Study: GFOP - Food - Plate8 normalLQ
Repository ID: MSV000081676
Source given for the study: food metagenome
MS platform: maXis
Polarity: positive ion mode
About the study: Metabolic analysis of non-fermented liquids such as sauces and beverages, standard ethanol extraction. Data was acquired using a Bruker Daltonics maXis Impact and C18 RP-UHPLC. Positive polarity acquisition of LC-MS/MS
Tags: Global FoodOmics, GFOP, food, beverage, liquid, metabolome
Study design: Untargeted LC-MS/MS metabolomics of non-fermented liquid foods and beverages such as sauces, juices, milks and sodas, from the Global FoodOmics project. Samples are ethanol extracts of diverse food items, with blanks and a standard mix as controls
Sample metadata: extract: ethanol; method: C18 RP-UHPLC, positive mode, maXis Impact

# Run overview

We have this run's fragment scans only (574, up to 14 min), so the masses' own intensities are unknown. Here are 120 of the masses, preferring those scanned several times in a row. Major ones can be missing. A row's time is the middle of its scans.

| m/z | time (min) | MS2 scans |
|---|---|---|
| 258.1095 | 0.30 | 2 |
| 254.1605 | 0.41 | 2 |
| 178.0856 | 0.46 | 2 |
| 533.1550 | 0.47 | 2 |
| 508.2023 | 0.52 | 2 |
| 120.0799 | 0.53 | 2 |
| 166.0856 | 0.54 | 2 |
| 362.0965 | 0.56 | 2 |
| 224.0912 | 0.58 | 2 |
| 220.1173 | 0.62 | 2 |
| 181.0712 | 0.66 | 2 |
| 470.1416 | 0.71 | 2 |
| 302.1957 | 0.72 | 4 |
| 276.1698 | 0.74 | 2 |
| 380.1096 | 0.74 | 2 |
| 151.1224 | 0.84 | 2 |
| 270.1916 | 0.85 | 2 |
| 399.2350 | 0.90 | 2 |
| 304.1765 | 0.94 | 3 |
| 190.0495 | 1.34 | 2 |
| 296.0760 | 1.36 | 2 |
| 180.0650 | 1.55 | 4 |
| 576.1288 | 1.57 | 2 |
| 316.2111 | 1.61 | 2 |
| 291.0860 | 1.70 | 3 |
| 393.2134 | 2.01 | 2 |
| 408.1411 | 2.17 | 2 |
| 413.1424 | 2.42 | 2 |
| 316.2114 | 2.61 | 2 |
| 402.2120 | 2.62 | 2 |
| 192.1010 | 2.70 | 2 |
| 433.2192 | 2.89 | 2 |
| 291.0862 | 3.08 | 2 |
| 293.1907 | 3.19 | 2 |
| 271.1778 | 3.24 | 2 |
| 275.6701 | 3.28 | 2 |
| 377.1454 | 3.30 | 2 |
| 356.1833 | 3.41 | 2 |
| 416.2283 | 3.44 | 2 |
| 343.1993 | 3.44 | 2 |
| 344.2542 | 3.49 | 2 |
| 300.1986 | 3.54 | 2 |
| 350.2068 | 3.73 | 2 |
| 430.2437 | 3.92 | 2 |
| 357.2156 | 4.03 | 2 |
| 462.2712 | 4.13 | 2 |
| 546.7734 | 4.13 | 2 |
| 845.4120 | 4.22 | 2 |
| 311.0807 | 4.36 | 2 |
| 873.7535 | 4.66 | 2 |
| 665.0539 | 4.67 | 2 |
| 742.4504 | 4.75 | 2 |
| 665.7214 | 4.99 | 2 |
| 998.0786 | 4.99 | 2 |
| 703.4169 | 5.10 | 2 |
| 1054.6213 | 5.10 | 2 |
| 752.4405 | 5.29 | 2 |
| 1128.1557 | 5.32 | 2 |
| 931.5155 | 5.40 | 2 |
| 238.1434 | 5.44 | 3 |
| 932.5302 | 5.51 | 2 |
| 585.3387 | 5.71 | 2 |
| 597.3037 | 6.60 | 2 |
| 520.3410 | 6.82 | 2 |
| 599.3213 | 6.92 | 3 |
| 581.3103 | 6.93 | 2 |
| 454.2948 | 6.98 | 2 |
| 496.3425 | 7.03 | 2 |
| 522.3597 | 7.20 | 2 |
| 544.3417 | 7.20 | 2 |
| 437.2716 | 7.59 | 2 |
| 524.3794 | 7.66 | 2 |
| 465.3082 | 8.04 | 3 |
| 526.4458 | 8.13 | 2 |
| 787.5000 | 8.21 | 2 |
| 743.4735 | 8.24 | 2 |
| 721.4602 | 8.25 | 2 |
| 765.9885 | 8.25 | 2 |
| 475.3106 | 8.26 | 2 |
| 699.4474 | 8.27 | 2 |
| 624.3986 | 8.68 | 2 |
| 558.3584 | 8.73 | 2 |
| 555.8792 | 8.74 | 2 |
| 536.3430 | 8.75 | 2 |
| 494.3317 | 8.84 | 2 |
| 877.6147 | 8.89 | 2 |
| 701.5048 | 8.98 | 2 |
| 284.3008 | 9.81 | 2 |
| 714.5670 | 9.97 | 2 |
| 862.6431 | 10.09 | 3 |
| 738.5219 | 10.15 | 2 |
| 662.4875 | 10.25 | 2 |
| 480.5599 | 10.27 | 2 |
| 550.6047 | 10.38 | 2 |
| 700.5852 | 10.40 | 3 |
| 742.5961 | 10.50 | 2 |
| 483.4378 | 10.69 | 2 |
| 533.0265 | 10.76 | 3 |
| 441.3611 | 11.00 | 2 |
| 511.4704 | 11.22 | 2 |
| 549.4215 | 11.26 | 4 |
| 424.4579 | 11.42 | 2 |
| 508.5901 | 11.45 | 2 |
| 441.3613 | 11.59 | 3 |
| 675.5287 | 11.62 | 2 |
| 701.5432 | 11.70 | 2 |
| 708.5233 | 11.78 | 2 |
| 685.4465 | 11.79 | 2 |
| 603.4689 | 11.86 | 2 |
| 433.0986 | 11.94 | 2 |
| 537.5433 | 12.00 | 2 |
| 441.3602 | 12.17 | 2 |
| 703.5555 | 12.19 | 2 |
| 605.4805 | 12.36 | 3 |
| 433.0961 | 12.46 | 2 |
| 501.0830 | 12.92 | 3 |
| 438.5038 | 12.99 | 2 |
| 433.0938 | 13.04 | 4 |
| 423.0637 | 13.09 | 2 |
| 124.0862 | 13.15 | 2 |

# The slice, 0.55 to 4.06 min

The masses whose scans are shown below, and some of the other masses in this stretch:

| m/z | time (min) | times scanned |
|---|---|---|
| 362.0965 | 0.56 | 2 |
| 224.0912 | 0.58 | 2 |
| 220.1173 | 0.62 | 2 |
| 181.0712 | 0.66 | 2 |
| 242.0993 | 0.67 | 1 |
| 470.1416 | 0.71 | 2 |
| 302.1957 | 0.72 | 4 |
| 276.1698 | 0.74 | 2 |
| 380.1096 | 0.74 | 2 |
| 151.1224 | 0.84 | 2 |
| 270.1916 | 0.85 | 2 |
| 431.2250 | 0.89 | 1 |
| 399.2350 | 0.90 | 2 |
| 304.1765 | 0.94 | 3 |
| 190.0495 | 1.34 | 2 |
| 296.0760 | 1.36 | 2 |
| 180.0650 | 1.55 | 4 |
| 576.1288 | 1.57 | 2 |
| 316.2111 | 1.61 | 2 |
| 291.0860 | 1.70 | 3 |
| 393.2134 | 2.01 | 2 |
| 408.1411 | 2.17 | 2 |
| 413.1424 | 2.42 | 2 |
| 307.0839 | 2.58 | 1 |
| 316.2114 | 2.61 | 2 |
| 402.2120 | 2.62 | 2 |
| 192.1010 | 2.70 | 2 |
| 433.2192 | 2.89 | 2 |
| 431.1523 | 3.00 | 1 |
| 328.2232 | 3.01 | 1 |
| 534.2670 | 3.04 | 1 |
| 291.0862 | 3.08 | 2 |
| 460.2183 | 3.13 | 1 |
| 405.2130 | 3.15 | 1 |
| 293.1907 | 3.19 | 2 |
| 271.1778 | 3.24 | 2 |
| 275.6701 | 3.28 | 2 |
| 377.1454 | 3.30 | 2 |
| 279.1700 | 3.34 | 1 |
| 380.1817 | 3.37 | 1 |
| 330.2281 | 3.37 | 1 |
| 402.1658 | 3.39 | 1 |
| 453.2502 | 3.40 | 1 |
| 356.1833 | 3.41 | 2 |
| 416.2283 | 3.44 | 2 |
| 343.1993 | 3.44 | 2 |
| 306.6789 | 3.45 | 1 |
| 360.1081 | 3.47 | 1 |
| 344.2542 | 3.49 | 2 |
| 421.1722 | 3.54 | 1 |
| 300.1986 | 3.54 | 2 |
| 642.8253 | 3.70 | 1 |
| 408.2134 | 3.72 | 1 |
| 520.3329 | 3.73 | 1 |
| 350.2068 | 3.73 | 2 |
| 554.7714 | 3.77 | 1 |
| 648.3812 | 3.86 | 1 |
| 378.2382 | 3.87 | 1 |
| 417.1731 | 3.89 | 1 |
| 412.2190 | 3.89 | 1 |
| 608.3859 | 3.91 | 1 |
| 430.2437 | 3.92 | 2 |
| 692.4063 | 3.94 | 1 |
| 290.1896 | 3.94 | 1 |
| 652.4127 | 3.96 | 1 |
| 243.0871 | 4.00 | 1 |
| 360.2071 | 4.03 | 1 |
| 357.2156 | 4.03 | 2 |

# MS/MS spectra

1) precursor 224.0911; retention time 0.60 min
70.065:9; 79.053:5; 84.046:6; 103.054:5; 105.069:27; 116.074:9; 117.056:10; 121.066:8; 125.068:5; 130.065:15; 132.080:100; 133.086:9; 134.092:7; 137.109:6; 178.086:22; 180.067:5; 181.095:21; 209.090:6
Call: [M+H]+ of C11H13NO4; best candidate, uncertain: 2-(carboxymethylamino)-3-phenylpropanoic acid, O=C(O)CNC(Cc1ccccc1)C(=O)O. Class: Carboxylic acids and derivatives.
Structure candidates for C11H13NO4 [M+H]+, most likely first: 2-(carboxymethylamino)-3-phenylpropanoic acid, O=C(O)CNC(Cc1ccccc1)C(=O)O, p=0.58; something else, p=0.42
Peak formulas, by exact mass: 70.065 C4H8N+; 79.053 C6H7+; 103.054 C8H7+; 105.069 C8H9+; 117.056 C8H7N+•; 121.066 C8H9O+; 130.065 C9H8N+; 132.080 C9H10N+; 178.086 C10H12NO2+

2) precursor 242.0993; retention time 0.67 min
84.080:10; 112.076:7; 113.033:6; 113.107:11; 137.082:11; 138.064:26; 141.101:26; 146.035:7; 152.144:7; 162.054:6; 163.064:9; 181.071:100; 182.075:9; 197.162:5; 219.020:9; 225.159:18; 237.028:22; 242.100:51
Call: Likely pantothenic acid, CC(C)(CO)C(O)C(=O)NCCC(=O)O (C9H17NO5, [M+Na]+). This ion alone may not settle the call.
Peak formulas, by exact mass: 84.080 C5H10N+; 112.076 C6H10NO+; 137.082 C8H11NO+•; 242.100 C9H17NNaO5+ precursor

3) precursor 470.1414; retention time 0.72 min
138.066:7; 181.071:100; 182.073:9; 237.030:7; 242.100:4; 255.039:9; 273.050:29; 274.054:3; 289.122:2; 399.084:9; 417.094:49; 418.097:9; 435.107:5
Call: Candidate ion formulas, none certain: C17H29NO12P+, score 0.11.

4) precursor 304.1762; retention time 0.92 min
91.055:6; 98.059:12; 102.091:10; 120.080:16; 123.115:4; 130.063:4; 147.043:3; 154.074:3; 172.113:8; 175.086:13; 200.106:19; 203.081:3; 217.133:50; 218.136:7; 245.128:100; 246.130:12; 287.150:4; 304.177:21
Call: Likely N=C(N)NCCCC1NC(=O)C(Cc2ccccc2)NC1=O or a close isomer (C15H21N5O2, [M+H]+). Class: Carboxylic acids and derivatives.
Peak formulas, by exact mass: 91.055 C7H7+; 98.059 C5H8NO+; 102.091 C5H12NO+; 120.080 C8H10N+; 172.113 C12H14N+; 175.086 C10H11N2O+; 200.106 C13H14NO+; 217.133 C13H17N2O+; 245.128 C14H17N2O2+; 287.150 C15H19N4O2+; 304.177 C15H22N5O2+ precursor

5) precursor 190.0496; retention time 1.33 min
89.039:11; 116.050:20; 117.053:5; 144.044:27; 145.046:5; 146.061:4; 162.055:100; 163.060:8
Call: Likely Kynurenic acid, O=C(O)c1cc(=O)c2ccccc2[nH]1 (C10H7NO3, [M+H]+).
Structure candidates for C10H7NO3 [M+H]+, most likely first: Kynurenic acid, O=C(O)c1cc(=O)c2ccccc2[nH]1, p=0.79; 8-hydroxy-2-quinolinecarboxylic acid, O=C(O)c1ccc2cccc(O)c2n1, p=0.05; something else, p=0.16
Peak formulas, by exact mass: 89.039 C7H5+; 116.050 C8H6N+; 144.044 C9H6NO+; 162.055 C9H8NO2+

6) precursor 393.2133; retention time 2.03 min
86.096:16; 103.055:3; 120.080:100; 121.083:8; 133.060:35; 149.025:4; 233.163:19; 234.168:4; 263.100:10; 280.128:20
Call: Tentatively Leu-Phe-Asn, CC(C)CC(N)C(=O)NC(Cc1ccccc1)C(=O)NC(CC(N)=O)C(=O)O or a related isomer (C19H28N4O5, [M+H]+). Class: Polypeptides.
Structure candidates for C19H28N4O5 [M+H]+, most likely first: Leu-Phe-Asn, CC(C)CC(N)C(=O)NC(Cc1ccccc1)C(=O)NC(CC(N)=O)C(=O)O, p=0.07; Ile-Phe-Asn, CCC(C)C(N)C(=O)NC(Cc1ccccc1)C(=O)NC(CC(N)=O)C(=O)O, p=0.04; something else, p=0.89
Peak formulas, by exact mass: 86.096 C5H12N+; 120.080 C8H10N+; 133.060 C4H9N2O3+; 233.163 C14H21N2O+; 263.100 C13H15N2O4+; 280.128 C13H18N3O4+

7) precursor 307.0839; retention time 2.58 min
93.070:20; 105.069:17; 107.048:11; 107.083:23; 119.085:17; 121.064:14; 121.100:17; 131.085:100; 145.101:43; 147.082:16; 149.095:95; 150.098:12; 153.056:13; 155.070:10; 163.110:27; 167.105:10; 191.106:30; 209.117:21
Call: C12H19O7S+; most likely C12H18O7S as [M+H]+. No structure assigned.
Structure candidates for C12H18O7S [M+H]+, most likely first: Sulfo jasmonate, O=C(O)CC1CCC(=O)C1CC=CCCOS(=O)(=O)O, p=0.30; CC(C=CCC1C(=O)CCC1CC(=O)O)OS(=O)(=O)O, p=0.13; something else, p=0.57
Peak formulas, by exact mass: 93.070 C7H9+; 105.069 C8H9+; 107.048 C7H7O+; 119.085 C9H11+; 121.064 C8H9O+; 121.100 C9H13+; 131.085 C10H11+; 145.101 C11H13+; 149.095 C10H13O+; 155.070 C8H11O3+; 163.110 C11H15O+; 167.105 C10H15O2+; 209.117 C12H17O3+

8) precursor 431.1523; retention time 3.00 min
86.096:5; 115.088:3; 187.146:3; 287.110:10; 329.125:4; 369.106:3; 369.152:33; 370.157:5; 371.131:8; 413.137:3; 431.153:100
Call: Mass differences fit C2H4O2 to 371.131. Fragments with one fitting formula: 86.096 C5H12N+. Commonly read as 86.096 (leucine or isoleucine immonium), though other structures fit.

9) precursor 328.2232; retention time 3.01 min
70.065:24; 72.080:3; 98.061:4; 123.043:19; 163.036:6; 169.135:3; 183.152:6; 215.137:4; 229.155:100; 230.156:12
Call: Tentatively Diprotin B, CC(C)CC(NC(=O)C1CCCN1C(=O)C(N)C(C)C)C(=O)O or a related isomer (C16H29N3O4, [M+H]+). Class: Carboxylic acids and derivatives.
Structure candidates for C16H29N3O4 [M+H]+, most likely first: Diprotin B, CC(C)CC(NC(=O)C1CCCN1C(=O)C(N)C(C)C)C(=O)O, p=0.30; CCC(C)C(NC(=O)C1CCCN1C(=O)C(N)C(C)C)C(=O)O, p=0.11; something else, p=0.59
Peak formulas, by exact mass: 70.065 C4H8N+; 123.043 C7H7O2+; 229.155 C11H21N2O3+

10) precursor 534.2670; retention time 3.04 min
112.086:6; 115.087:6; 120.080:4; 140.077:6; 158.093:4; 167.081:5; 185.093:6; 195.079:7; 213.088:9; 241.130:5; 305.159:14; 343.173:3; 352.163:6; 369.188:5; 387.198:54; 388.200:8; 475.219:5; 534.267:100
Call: C24H36N7O7+; most likely C24H35N7O7 as [M+H]+. No structure assigned.
Structure candidates for C24H35N7O7 [M+H]+, most likely first: CC(O)C(NC(=O)C1CCC(=O)N1)C(=O)NC(CCCNC(=N)N)C(=O)NC(Cc1ccccc1)C(=O)O (in silico), p=0.17; something else, p=0.83
Peak formulas, by exact mass: 112.086 C5H10N3+; 115.087 C5H11N2O+; 120.080 C8H10N+; 158.093 C6H12N3O2+; 167.081 C8H11N2O2+; 185.093 C8H13N2O3+; 195.079 C14H11O+; 213.088 C10H9N6+; 352.163 C20H22N3O3+; 475.219 C23H31N4O7+; 534.267 C24H36N7O7+ precursor

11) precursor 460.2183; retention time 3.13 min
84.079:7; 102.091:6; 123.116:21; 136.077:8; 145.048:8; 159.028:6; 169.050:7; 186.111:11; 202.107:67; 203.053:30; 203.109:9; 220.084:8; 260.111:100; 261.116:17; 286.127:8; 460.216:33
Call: Ion formula probably C21H34NO10+.
Structure candidates for C21H33NO10 [M+H]+, most likely first: CC1(C)CC(OC(=O)CCC(=O)O)CC(C)(C)N1CCOC(=O)CCC(=O)OCC(=O)O (in silico), p=0.11; something else, p=0.89
Peak formulas, by exact mass: 102.091 C5H12NO+; 123.116 C9H15+; 145.048 C6H9O4+; 159.028 C6H7O5+; 186.111 C9H16NO3+; 202.107 C9H16NO4+; 203.053 C8H11O6+; 260.111 C11H18NO6+; 286.127 C13H20NO6+; 460.216 C21H34NO10+ precursor

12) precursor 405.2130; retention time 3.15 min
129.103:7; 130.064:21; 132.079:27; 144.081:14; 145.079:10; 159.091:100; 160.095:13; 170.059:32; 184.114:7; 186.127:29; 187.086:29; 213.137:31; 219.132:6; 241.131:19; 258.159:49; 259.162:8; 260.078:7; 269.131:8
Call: Tentatively CC(C)C(NC(=O)C(N)Cc1c[nH]c2ccccc12)C(=O)NC(C(=O)O)C(C)O or a related isomer (C20H28N4O5, [M+H]+).
Peak formulas, by exact mass: 129.103 C6H13N2O+; 130.064 C9H8N+; 132.079 C9H10N+; 144.081 C10H10N+; 159.091 C10H11N2+; 170.059 C11H8NO+; 186.127 C13H16N+; 187.086 C11H11N2O+; 213.137 C14H17N2+; 219.132 C9H19N2O4+; 241.131 C15H17N2O+; 258.159 C15H20N3O+

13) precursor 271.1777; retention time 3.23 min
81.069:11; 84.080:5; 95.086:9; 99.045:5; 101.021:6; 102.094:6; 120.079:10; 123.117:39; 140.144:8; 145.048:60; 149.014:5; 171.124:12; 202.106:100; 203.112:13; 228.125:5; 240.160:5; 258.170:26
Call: Fragments with one fitting formula: 123.117 C9H15+, 95.086 C7H11+, 84.080 C5H10N+, 81.069 C6H9+.

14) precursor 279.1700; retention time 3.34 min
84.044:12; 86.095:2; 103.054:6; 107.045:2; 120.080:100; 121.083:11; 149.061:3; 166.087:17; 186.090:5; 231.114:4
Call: Tentatively 2-[[(2S)-2-amino-3-phenylpropanoyl]amino]hexanoic acid, CCCCC(NC(=O)C(N)Cc1ccccc1)C(=O)O or a related isomer (C15H22N2O3, [M+H]+). Class: Carboxylic acids and derivatives.
Peak formulas, by exact mass: 84.044 C4H6NO+; 103.054 C8H7+; 120.080 C8H10N+; 186.090 C12H12NO+

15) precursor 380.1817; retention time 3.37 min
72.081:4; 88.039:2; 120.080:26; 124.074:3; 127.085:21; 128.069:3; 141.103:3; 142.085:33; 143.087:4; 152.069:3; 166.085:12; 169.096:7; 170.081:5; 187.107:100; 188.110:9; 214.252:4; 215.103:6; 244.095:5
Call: Tentatively Asp-Val-Phe, CC(C)C(NC(=O)C(N)CC(=O)O)C(=O)NC(Cc1ccccc1)C(=O)O or a related isomer (C18H25N3O6, [M+H]+).
Peak formulas, by exact mass: 120.080 C8H10N+; 127.085 C6H11N2O+; 142.085 C7H12NO2+; 166.085 C9H12NO2+; 169.096 C8H13N2O2+; 170.081 C8H12NO3+; 187.107 C8H15N2O3+; 215.103 C9H15N2O4+; 244.095 C14H14NO3+

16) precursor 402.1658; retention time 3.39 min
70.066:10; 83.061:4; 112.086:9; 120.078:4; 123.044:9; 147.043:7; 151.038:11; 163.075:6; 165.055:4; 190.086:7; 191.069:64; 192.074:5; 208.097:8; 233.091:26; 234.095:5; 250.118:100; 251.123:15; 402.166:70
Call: Appears at about the same time as scan 15, and the two masses fit one molecule, C18H25N3O6, as [M+H]+ there and [M+Na]+ here. Without that clue: C20H24N3O6+; most likely C20H23N3O6 as [M+H]+. No structure assigned.
Peak formulas, by exact mass: 70.066 C4H8N+; 83.061 C4H7N2+; 112.086 C5H10N3+; 123.044 C7H7O2+; 147.043 C9H7O2+; 151.038 C8H7O3+; 163.075 C10H11O2+; 190.086 C11H12NO2+; 191.069 C11H11O3+; 208.097 C11H14NO3+; 233.091 C12H13N2O3+; 250.118 C12H16N3O3+; 402.166 C20H24N3O6+ precursor

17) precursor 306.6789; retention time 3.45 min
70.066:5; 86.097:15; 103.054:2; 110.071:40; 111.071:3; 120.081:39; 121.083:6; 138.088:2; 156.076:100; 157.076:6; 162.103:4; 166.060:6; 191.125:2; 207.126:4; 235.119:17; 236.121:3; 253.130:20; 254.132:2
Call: Fragments with one fitting formula: 86.097 C5H12N+, 70.066 C4H8N+. Commonly read as 86.097 (leucine or isoleucine immonium), though other structures fit.

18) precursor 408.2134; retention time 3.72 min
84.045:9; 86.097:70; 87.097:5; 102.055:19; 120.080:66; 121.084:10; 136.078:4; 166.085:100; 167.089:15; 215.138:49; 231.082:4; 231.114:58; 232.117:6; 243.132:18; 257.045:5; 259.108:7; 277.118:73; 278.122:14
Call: C20H30N3O6+; most likely C20H29N3O6 as [M+H]+. No structure assigned.
Structure candidates for C20H29N3O6 [M+H]+, most likely first: Ile-Glu-Phe, CCC(C)C(N)C(=O)NC(CCC(=O)O)C(=O)NC(Cc1ccccc1)C(=O)O, p=0.17; Leu-Glu-Phe, CC(C)CC(N)C(=O)NC(CCC(=O)O)C(=O)NC(Cc1ccccc1)C(=O)O, p=0.13; something else, p=0.70
Peak formulas, by exact mass: 84.045 C4H6NO+; 86.097 C5H12N+; 102.055 C4H8NO2+; 120.080 C8H10N+; 166.085 C9H12NO2+; 215.138 C10H19N2O3+; 231.114 C13H15N2O2+; 243.132 C11H19N2O4+; 259.108 C14H15N2O3+; 277.118 C14H17N2O4+

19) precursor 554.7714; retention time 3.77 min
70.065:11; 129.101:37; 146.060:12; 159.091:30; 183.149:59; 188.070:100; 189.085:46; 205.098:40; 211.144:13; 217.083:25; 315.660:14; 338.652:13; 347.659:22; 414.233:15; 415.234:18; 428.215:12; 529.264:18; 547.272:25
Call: Fragments with one fitting formula: 70.065 C4H8N+.

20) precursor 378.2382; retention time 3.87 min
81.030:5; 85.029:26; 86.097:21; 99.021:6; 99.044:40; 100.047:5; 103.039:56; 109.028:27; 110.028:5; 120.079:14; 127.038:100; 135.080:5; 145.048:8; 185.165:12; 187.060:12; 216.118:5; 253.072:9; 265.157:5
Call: Ion formula probably C20H32N3O4+.
Peak formulas, by exact mass: 85.029 C4H5O2+; 86.097 C5H12N+; 99.044 C5H7O2+; 103.039 C4H7O3+; 109.028 C6H5O2+; 120.079 C8H10N+; 127.038 C6H7O3+; 135.080 C9H11O+; 145.048 C6H9O4+; 185.165 C10H21N2O+; 265.157 C19H21O+

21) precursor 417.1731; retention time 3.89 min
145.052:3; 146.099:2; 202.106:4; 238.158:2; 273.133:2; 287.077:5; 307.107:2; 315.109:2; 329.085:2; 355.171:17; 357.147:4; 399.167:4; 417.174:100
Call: The ion is C17H30NaO10+. This ion alone may not settle the call.

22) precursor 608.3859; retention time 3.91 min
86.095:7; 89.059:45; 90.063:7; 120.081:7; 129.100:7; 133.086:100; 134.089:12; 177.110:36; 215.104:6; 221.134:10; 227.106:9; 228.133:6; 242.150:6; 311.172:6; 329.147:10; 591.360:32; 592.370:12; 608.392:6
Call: C26H54O14, seen as [M+NH4]+; assigned to HO-PEG13-OH, OCCOCCOCCOCCOCCOCCOCCOCCOCCOCCOCCOCCOCCO. Class: Organooxygen compounds.
Structure candidates for C26H54O14 [M+NH4]+, most likely first: HO-PEG13-OH, OCCOCCOCCOCCOCCOCCOCCOCCOCCOCCOCCOCCOCCO, p=0.93; something else, p=0.07
Peak formulas, by exact mass: 89.059 C4H9O2+; 133.086 C6H13O3+; 177.110 C8H17O4+; 215.104 C14H15O2+; 227.106 C15H15O2+; 329.147 C15H23NO7+•; 591.360 C26H55O14+

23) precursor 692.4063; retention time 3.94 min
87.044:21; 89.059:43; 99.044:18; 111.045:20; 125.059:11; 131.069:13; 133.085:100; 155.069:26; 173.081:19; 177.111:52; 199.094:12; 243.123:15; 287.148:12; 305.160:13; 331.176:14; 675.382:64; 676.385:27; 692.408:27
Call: C30H62NO16+; most likely C30H58O16 as [M+NH4]+. No structure assigned.
Structure candidates for C30H58O16 [M+NH4]+, most likely first: OCCOCCOCCOCCOCCOCCOC1COC2C(OCCOCCOCCOCCOCCOCCO)COC12 (in silico), p=0.08; O=C(O)CCCCC(=O)OCCOCCOCCOCCOCCOCCOCCOCCOCCOCCOCCOCCO, p=0.04; O=C(CCCCC(=O)OCCOCCOCCOCCOCCOCCO)OCCOCCOCCOCCOCCOCCO (in silico), p=0.03; something else, p=0.85
Peak formulas, by exact mass: 87.044 C4H7O2+; 89.059 C4H9O2+; 99.044 C5H7O2+; 111.045 C6H7O2+; 125.059 C7H9O2+; 131.069 C6H11O3+; 133.085 C6H13O3+; 155.069 C8H11O3+; 173.081 C8H13O4+; 177.111 C8H17O4+; 199.094 C10H15O4+; 243.123 C12H19O5+; 287.148 C14H23O6+; 331.176 C16H27O7+; 675.382 C30H59O16+; 692.408 C30H62NO16+ precursor

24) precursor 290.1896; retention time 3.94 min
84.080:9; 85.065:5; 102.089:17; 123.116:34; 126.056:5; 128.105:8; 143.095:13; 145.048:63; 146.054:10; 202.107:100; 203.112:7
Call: Fragments with one fitting formula: 123.116 C9H15+, 84.080 C5H10N+.

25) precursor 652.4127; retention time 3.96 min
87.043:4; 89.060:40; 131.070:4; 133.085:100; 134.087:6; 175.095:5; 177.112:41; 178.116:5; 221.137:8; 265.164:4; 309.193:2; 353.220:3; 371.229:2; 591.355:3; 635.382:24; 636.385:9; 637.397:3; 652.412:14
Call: [M+NH4]+ of C28H58O15. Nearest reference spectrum HO-PEG14-OH, OCCOCCOCCOCCOCCOCCOCCOCCOCCOCCOCCOCCOCCOCCO; the fit is partial, so an isomer is as likely.
Peak formulas, by exact mass: 87.043 C4H7O2+; 89.060 C4H9O2+; 131.070 C6H11O3+; 133.085 C6H13O3+; 175.095 C8H15O4+; 177.112 C8H17O4+; 221.137 C10H21O5+; 652.412 C28H62NO15+ precursor

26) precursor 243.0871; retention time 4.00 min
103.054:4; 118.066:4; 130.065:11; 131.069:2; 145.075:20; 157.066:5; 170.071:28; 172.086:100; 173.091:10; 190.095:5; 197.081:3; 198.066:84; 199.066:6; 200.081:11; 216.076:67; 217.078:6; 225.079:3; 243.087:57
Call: Putatively lumichrome (C12H10N4O2, [M+H]+): c12nc3cc(C)c(C)cc3nc1c(=O)[nH]c(=O)[nH]2.
Peak formulas, by exact mass: 103.054 C8H7+; 118.066 C8H8N+; 130.065 C9H8N+; 145.075 C9H9N2+; 170.071 C10H8N3+; 172.086 C10H10N3+; 197.081 C11H9N4+; 198.066 C11H8N3O+; 200.081 C11H10N3O+; 216.076 C11H10N3O2+; 243.087 C12H11N4O2+ precursor

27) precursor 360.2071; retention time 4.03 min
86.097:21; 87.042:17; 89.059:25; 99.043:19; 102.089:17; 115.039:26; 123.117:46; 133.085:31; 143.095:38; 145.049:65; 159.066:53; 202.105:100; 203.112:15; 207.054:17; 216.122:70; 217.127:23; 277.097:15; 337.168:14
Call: Fragments with one fitting formula: 123.117 C9H15+, 115.039 C5H7O3+, 89.059 C4H9O2+, 86.097 C5H12N+. Commonly read as 89.059 (polyethylene glycol unit), 86.097 (leucine or isoleucine immonium), though other structures fit.

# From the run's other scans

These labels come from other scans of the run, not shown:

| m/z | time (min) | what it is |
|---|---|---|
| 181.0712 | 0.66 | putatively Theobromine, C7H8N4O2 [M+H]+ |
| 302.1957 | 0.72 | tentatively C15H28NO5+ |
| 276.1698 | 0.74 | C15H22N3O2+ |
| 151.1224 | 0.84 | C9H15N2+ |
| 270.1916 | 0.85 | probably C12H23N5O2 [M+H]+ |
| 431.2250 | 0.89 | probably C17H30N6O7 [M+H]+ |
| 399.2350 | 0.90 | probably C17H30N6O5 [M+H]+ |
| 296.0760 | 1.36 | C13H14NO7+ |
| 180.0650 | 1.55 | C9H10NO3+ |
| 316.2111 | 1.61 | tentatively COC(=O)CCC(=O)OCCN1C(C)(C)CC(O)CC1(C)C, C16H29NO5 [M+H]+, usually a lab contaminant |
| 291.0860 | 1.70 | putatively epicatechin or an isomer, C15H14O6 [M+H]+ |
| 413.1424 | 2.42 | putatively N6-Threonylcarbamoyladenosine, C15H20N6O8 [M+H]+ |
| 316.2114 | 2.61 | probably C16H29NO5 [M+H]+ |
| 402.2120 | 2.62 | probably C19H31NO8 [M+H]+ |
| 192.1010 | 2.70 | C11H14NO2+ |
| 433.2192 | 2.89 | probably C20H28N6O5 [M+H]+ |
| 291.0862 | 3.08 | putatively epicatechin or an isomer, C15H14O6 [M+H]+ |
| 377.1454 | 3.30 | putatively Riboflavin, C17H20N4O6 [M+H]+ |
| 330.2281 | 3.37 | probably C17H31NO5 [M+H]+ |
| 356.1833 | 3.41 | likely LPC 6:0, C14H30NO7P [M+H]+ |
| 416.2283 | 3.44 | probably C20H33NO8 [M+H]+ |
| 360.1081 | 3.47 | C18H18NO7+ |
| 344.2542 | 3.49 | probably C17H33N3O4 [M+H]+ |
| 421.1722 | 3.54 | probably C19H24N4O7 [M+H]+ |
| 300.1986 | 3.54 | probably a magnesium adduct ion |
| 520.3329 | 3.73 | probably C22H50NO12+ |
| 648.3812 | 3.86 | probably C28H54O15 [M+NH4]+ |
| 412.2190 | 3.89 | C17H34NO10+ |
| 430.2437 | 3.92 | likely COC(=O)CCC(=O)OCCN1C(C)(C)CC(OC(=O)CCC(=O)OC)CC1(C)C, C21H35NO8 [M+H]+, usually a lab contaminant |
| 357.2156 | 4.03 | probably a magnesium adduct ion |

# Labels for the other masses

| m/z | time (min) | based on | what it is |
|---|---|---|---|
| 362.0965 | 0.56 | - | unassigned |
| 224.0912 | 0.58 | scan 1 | tentatively 2-(carboxymethylamino)-3-phenylpropanoic acid, C11H13NO4 [M+H]+ |
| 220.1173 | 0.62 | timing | probably [M+H]+ of the molecule that gives 242.0993 (likely pantothenic acid) |
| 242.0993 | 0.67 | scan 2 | likely pantothenic acid, C9H17NO5 [M+Na]+ |
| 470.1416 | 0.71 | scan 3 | unassigned |
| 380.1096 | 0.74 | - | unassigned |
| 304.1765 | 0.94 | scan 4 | likely N=C(N)NCCCC1NC(=O)C(Cc2ccccc2)NC1=O or an isomer, C15H21N5O2 [M+H]+ |
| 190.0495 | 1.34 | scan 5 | likely Kynurenic acid, C10H7NO3 [M+H]+ |
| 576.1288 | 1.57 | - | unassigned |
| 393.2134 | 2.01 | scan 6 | tentatively Leu-Phe-Asn or an isomer, C19H28N4O5 [M+H]+ |
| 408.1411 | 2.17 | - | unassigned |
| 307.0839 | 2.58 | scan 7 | probably C12H18O7S [M+H]+ |
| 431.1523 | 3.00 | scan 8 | unassigned |
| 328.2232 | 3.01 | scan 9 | tentatively Diprotin B or an isomer, C16H29N3O4 [M+H]+ |
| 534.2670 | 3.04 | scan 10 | probably C24H35N7O7 [M+H]+ |
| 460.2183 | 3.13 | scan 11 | tentatively C21H34NO10+ |
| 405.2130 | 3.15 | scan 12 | tentatively CC(C)C(NC(=O)C(N)Cc1c[nH]c2ccccc12)C(=O)NC(C(=O)O)C(C)O or an isomer, C20H28N4O5 [M+H]+ |
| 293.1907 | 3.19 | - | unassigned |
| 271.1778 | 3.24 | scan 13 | unassigned |
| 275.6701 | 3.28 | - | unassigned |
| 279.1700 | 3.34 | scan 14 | tentatively 2-[[(2S)-2-amino-3-phenylpropanoyl]amino]hexanoic acid or an isomer, C15H22N2O3 [M+H]+ |
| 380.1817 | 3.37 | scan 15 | tentatively Asp-Val-Phe or an isomer, C18H25N3O6 [M+H]+ |
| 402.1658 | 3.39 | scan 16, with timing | probably C20H23N3O6 [M+H]+, though it may just be [M+Na]+ of the molecule that gives 380.1817 (tentatively Asp-Val-Phe or an isomer) |
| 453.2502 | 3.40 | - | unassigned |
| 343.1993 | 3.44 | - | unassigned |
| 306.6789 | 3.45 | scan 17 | unassigned |
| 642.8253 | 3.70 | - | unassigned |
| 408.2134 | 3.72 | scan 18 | probably C20H29N3O6 [M+H]+ |
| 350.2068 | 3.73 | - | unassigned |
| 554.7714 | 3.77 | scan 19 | unassigned |
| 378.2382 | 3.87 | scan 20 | tentatively C20H32N3O4+ |
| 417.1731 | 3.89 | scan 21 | probably C17H30NaO10+ |
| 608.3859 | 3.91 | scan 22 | HO-PEG13-OH, C26H54O14 [M+NH4]+, usually a lab contaminant |
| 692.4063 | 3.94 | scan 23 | probably C30H58O16 [M+NH4]+ |
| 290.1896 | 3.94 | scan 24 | unassigned |
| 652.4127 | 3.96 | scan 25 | tentatively HO-PEG14-OH or an isomer, C28H58O15 [M+NH4]+, usually a lab contaminant |
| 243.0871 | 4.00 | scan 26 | putatively lumichrome, C12H10N4O2 [M+H]+ |
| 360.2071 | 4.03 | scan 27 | unassigned |

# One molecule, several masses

- At 0.67 min, 2 masses probably come from one molecule, likely pantothenic acid (C9H17NO5): 242.0993 [M+Na]+ and 220.1173 [M+H]+.